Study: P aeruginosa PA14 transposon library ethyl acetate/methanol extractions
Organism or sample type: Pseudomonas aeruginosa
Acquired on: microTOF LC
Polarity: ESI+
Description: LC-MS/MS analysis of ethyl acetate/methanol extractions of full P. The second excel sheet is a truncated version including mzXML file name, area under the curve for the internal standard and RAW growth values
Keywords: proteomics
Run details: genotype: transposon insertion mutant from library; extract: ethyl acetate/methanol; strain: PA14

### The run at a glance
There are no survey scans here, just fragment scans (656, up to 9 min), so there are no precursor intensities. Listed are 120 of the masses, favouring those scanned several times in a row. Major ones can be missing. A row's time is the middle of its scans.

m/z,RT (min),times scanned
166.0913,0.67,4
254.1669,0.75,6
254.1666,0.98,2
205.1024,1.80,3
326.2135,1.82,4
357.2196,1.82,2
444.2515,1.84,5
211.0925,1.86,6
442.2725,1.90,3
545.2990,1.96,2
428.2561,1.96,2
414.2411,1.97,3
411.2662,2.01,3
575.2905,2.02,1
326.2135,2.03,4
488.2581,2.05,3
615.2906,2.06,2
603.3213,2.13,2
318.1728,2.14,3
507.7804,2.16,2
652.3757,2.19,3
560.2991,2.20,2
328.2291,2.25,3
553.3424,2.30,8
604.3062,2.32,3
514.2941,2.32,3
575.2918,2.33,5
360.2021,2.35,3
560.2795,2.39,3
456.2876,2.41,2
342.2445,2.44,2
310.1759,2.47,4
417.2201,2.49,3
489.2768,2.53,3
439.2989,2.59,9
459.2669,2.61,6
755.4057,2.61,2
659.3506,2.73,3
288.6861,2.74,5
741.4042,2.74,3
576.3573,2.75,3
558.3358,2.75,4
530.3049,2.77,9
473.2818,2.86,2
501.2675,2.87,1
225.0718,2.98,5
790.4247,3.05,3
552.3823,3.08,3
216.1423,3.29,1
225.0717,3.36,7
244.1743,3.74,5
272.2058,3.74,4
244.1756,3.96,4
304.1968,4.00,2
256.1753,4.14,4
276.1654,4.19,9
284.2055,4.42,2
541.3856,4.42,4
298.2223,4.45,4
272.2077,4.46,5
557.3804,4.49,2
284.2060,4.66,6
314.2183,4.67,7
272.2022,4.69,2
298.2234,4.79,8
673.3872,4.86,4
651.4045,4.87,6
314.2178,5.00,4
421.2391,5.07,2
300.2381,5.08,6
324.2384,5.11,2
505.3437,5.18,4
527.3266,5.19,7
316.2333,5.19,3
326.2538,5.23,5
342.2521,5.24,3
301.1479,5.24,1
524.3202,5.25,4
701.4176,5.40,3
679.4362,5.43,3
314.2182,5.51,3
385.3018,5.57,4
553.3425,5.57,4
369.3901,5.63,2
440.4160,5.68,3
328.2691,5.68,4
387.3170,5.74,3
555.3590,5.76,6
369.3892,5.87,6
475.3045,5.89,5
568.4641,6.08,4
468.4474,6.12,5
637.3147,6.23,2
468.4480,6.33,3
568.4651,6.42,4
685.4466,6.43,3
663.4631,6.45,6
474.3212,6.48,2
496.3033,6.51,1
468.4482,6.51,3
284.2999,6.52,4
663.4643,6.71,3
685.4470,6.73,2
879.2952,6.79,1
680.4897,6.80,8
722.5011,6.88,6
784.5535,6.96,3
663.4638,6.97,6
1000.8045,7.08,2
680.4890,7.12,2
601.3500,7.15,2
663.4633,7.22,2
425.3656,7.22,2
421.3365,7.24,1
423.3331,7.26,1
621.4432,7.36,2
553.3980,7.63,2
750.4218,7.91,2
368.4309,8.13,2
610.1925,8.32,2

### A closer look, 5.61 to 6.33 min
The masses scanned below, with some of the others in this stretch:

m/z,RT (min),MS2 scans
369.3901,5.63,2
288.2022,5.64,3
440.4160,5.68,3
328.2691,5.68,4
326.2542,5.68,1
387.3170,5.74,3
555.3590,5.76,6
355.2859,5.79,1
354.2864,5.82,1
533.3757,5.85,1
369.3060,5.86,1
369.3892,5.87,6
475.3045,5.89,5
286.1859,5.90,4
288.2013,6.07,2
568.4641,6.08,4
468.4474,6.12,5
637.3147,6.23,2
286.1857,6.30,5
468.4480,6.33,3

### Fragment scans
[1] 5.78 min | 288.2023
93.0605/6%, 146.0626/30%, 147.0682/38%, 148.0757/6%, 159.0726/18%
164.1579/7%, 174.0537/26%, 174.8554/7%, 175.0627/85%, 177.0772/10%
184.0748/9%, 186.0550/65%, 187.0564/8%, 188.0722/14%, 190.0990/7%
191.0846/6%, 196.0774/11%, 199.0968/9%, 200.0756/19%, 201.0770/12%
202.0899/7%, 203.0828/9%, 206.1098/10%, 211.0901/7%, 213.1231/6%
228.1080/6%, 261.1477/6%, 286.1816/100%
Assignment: Probably not a sample metabolite as such: magnesium adduct ion, MgC14H29N2ONa+. Confidence 0.58.

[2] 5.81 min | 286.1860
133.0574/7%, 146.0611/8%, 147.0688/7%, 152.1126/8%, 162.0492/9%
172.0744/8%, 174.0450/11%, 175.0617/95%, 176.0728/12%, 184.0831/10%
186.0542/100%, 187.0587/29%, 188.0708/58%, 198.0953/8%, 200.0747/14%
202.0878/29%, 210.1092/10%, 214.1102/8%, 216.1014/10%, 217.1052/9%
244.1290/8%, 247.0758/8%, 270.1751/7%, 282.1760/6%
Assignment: Probably not a sample metabolite as such: calcium adduct ion, CaC17H28N+. Confidence 0.81.

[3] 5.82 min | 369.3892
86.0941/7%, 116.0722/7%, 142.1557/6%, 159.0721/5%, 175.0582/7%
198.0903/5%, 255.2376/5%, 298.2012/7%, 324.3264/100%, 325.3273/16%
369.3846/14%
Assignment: [M+H]+ of C23H48N2O; a weak lead is Stearamidopropyl dimethylamine, CCCCCCCCCCCCCCCCCC(=O)NCCCN(C)C or something close to it. Confidence 0.66.
Peaks: 324.3264 = C21H42NO+ (loss of C2H7N); 369.3846 = C23H49N2O+ (precursor)

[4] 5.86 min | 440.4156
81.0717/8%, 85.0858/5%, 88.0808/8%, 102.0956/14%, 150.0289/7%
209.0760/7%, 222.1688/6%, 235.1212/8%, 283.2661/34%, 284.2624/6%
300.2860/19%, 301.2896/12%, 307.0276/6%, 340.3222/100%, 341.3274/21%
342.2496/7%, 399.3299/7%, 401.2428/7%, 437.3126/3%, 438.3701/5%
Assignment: Tentative composition C27H54NO3+. A better scan would help confirm this. Confidence 0.76.
Structure candidates for C27H53NO3 [M+H]+, most likely first: CCCCCCCCCCCCCCCC(=O)OCCN1C(C)(C)CC(O)CC1(C)C (in silico) 16%; not listed 84%
Peaks: 81.0717 = C6H9+; 283.2661 = C18H35O2+; 340.3222 = C21H42NO2+

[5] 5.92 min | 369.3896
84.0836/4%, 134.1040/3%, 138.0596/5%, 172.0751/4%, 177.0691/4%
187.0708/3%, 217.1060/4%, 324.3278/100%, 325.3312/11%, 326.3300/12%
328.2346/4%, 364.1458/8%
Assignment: Tentative composition C23H49N2O+. Confidence 0.80.
Structure candidates for C23H48N2O [M+H]+, most likely first: Stearamidopropyl dimethylamine, CCCCCCCCCCCCCCCCCC(=O)NCCCN(C)C 30%; N-[3-(dimethylamino)propyl]-16-methylheptadecanamide, CC(C)CCCCCCCCCCCCCCC(=O)NCCCN(C)C 16%; N-[1-(dimethylamino)propan-2-yl]octadecanamide, CCCCCCCCCCCCCCCCCC(=O)NC(C)CN(C)C 3%; not listed 51%
Peaks: 324.3278 = C21H42NO+ (loss of C2H7N)

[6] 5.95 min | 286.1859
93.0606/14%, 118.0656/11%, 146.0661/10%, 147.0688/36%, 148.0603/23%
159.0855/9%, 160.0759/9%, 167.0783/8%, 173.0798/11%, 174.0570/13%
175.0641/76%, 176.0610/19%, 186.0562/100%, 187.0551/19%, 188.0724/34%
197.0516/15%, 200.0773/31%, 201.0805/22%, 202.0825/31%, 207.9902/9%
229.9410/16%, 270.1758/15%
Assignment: Probably not a sample metabolite as such: calcium adduct ion, CaC17H28N+. A better scan would help confirm this. Confidence 0.60.

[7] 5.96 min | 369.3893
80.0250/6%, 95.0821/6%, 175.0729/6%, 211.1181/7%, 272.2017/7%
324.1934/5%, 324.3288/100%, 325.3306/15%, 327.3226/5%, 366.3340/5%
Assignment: Tentative composition C23H49N2O+. A better scan would help confirm this. Confidence 0.57.
Structure candidates for C23H48N2O [M+H]+, most likely first: Stearamidopropyl dimethylamine, CCCCCCCCCCCCCCCCCC(=O)NCCCN(C)C 43%; not listed 57%
Peaks: 324.3288 = C21H42NO+ (loss of C2H7N)

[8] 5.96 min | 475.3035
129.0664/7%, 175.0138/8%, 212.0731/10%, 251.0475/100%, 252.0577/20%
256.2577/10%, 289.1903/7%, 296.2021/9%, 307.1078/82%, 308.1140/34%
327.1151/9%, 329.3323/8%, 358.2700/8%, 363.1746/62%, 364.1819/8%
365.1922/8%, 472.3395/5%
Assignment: C28H44O4P+; most likely C28H43O4P as [M+H]+. No structure assigned. Confidence 0.85.
Peaks: 175.0138 = C6H8O4P+; 289.1903 = C15H30O3P+; 307.1078 = C16H20O4P+; 363.1746 = C20H28O4P+

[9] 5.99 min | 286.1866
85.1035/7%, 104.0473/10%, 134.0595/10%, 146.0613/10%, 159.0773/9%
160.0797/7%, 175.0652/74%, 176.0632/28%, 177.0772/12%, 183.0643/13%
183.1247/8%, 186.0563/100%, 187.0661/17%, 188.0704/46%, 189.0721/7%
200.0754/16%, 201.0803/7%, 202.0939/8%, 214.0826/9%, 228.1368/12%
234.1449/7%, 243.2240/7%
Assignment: Probably not a sample metabolite as such: calcium adduct ion, CaC17H28N+. A better scan would help confirm this. Confidence 0.66.

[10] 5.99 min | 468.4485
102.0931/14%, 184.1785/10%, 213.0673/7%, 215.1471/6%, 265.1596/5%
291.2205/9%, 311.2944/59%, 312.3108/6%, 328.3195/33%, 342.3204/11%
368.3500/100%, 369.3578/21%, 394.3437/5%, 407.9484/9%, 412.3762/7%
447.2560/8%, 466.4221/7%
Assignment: [M+H]+ of C29H57NO3; a weak lead is CCCCCCCCCCCCCCCCCC(=O)OCCN1C(C)(C)CC(O)CC1(C)C or something close to it. Confidence 0.66.
Peaks: 102.0931 = C5H12NO+; 311.2944 = C20H39O2+; 328.3195 = C20H42NO2+; 368.3500 = C23H46NO2+; 412.3762 = C25H50NO3+ (loss of C4H8)

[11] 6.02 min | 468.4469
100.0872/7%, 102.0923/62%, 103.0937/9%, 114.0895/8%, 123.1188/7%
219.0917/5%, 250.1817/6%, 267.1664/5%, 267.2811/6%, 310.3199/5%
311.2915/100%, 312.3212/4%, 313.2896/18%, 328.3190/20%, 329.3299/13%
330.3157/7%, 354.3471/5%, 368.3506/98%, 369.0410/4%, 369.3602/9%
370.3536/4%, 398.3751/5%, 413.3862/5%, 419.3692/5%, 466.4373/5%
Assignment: [M+H]+ of C29H57NO3; a weak lead is CCCCCCCCCCCCCCCCCC(=O)OCCN1C(C)(C)CC(O)CC1(C)C or something close to it. Confidence 0.67.
Peaks: 102.0923 = C5H12NO+; 114.0895 = C6H12NO+; 311.2915 = C20H39O2+; 328.3190 = C20H42NO2+; 368.3506 = C23H46NO2+

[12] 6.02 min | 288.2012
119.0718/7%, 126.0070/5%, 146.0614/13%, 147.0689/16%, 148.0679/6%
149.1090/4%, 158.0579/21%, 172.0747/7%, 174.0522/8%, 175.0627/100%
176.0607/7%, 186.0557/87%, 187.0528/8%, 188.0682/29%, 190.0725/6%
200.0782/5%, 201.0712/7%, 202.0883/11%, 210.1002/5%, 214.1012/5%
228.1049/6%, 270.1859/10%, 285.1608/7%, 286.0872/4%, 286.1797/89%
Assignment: Probably not a sample metabolite as such: calcium adduct ion, CaC17H30N+. Confidence 0.56.

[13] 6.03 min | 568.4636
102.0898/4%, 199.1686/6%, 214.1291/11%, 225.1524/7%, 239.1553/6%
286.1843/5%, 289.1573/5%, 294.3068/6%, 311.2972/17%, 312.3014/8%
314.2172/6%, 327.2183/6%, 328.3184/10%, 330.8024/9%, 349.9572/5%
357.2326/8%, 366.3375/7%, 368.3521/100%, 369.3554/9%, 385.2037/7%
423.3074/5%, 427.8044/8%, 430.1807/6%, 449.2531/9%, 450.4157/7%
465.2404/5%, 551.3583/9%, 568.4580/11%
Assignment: C33H62NO6+; most likely C33H61NO6 as [M+H]+. No structure assigned. A better scan would help confirm this. Confidence 0.72.
Structure candidates for C33H61NO6 [M+H]+, most likely first: CCCCCCCCCCCCCCCCCC(=O)OCCN1C(C)(C)CC(OC(=O)CCC(=O)O)CC1(C)C (in silico) 15%; not listed 85%
Peaks: 102.0898 = C5H12NO+; 199.1686 = C12H23O2+; 311.2972 = C20H39O2+; 327.2183 = C18H31O5+; 328.3184 = C20H42NO2+; 366.3375 = C23H44NO2+; 368.3521 = C23H46NO2+; 423.3074 = C25H43O5+; 568.4580 = C33H62NO6+ (precursor)

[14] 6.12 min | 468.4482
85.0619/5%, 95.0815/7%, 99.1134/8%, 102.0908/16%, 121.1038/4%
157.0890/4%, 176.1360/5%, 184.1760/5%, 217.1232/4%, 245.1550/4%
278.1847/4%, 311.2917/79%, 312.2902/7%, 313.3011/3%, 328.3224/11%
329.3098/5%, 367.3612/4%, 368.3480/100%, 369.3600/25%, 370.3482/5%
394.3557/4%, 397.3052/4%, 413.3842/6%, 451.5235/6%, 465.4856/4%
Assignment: [M+H]+ of C29H57NO3; a weak lead is CCCCCCCCCCCCCCCCCC(=O)OCCN1C(C)(C)CC(O)CC1(C)C or something close to it. Confidence 0.59.
Peaks: 102.0908 = C5H12NO+; 311.2917 = C20H39O2+; 312.2902 = C19H38NO2+; 328.3224 = C20H42NO2+; 367.3612 = C24H47O2+; 368.3480 = C23H46NO2+; 370.3482 = C26H44N+

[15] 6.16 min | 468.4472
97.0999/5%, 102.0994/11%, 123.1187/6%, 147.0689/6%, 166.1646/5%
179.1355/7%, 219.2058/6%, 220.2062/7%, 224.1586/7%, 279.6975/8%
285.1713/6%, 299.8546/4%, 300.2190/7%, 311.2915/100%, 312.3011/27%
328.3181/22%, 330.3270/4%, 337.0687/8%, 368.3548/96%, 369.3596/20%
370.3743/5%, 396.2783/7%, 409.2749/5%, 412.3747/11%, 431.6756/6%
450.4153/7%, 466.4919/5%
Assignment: [M+H]+ of C29H57NO3; a weak lead is CCCCCCCCCCCCCCCCCC(=O)OCCN1C(C)(C)CC(O)CC1(C)C or something close to it. A better scan would help confirm this. Confidence 0.53.
Peaks: 97.0999 = C7H13+; 220.2062 = C15H26N+; 311.2915 = C20H39O2+; 328.3181 = C20H42NO2+; 368.3548 = C23H46NO2+; 412.3747 = C25H50NO3+ (loss of C4H8)

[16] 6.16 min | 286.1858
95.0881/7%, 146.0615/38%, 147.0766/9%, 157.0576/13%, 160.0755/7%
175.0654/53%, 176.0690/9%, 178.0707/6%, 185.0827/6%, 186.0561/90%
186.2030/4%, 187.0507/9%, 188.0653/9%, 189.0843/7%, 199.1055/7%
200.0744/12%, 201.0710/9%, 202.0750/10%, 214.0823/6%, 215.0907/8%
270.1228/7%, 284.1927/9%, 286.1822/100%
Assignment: Probably not a sample metabolite as such: calcium adduct ion, CaC15H29NNa+. Confidence 0.79.

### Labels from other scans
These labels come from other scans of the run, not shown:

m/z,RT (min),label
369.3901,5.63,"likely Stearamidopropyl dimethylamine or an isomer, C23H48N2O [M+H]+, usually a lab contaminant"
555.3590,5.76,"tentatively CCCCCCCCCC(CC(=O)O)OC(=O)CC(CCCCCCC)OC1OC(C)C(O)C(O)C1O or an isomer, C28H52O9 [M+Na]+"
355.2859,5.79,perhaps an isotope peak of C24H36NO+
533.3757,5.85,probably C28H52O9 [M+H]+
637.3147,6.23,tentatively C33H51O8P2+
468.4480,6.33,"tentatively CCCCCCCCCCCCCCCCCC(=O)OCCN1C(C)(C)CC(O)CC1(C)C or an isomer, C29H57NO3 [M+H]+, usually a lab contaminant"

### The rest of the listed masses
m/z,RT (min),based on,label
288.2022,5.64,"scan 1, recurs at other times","probably a magnesium adduct ion (perhaps background, or a peak's tail)"
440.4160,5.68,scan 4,tentatively C27H54NO3+
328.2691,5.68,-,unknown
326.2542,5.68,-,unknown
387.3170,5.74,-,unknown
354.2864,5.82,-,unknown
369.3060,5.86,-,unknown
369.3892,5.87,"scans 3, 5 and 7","tentatively Stearamidopropyl dimethylamine or an isomer, C23H48N2O [M+H]+, usually a lab contaminant"
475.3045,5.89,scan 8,probably C28H43O4P [M+H]+
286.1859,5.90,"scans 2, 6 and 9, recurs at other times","probably a calcium adduct ion (perhaps background, or a peak's tail)"
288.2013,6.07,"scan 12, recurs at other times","probably a calcium adduct ion (perhaps background, or a peak's tail)"
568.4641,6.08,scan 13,probably C33H61NO6 [M+H]+
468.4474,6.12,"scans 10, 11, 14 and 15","tentatively CCCCCCCCCCCCCCCCCC(=O)OCCN1C(C)(C)CC(O)CC1(C)C or an isomer, C29H57NO3 [M+H]+, usually a lab contaminant"
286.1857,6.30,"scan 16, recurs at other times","probably a calcium adduct ion (perhaps background, or a peak's tail)"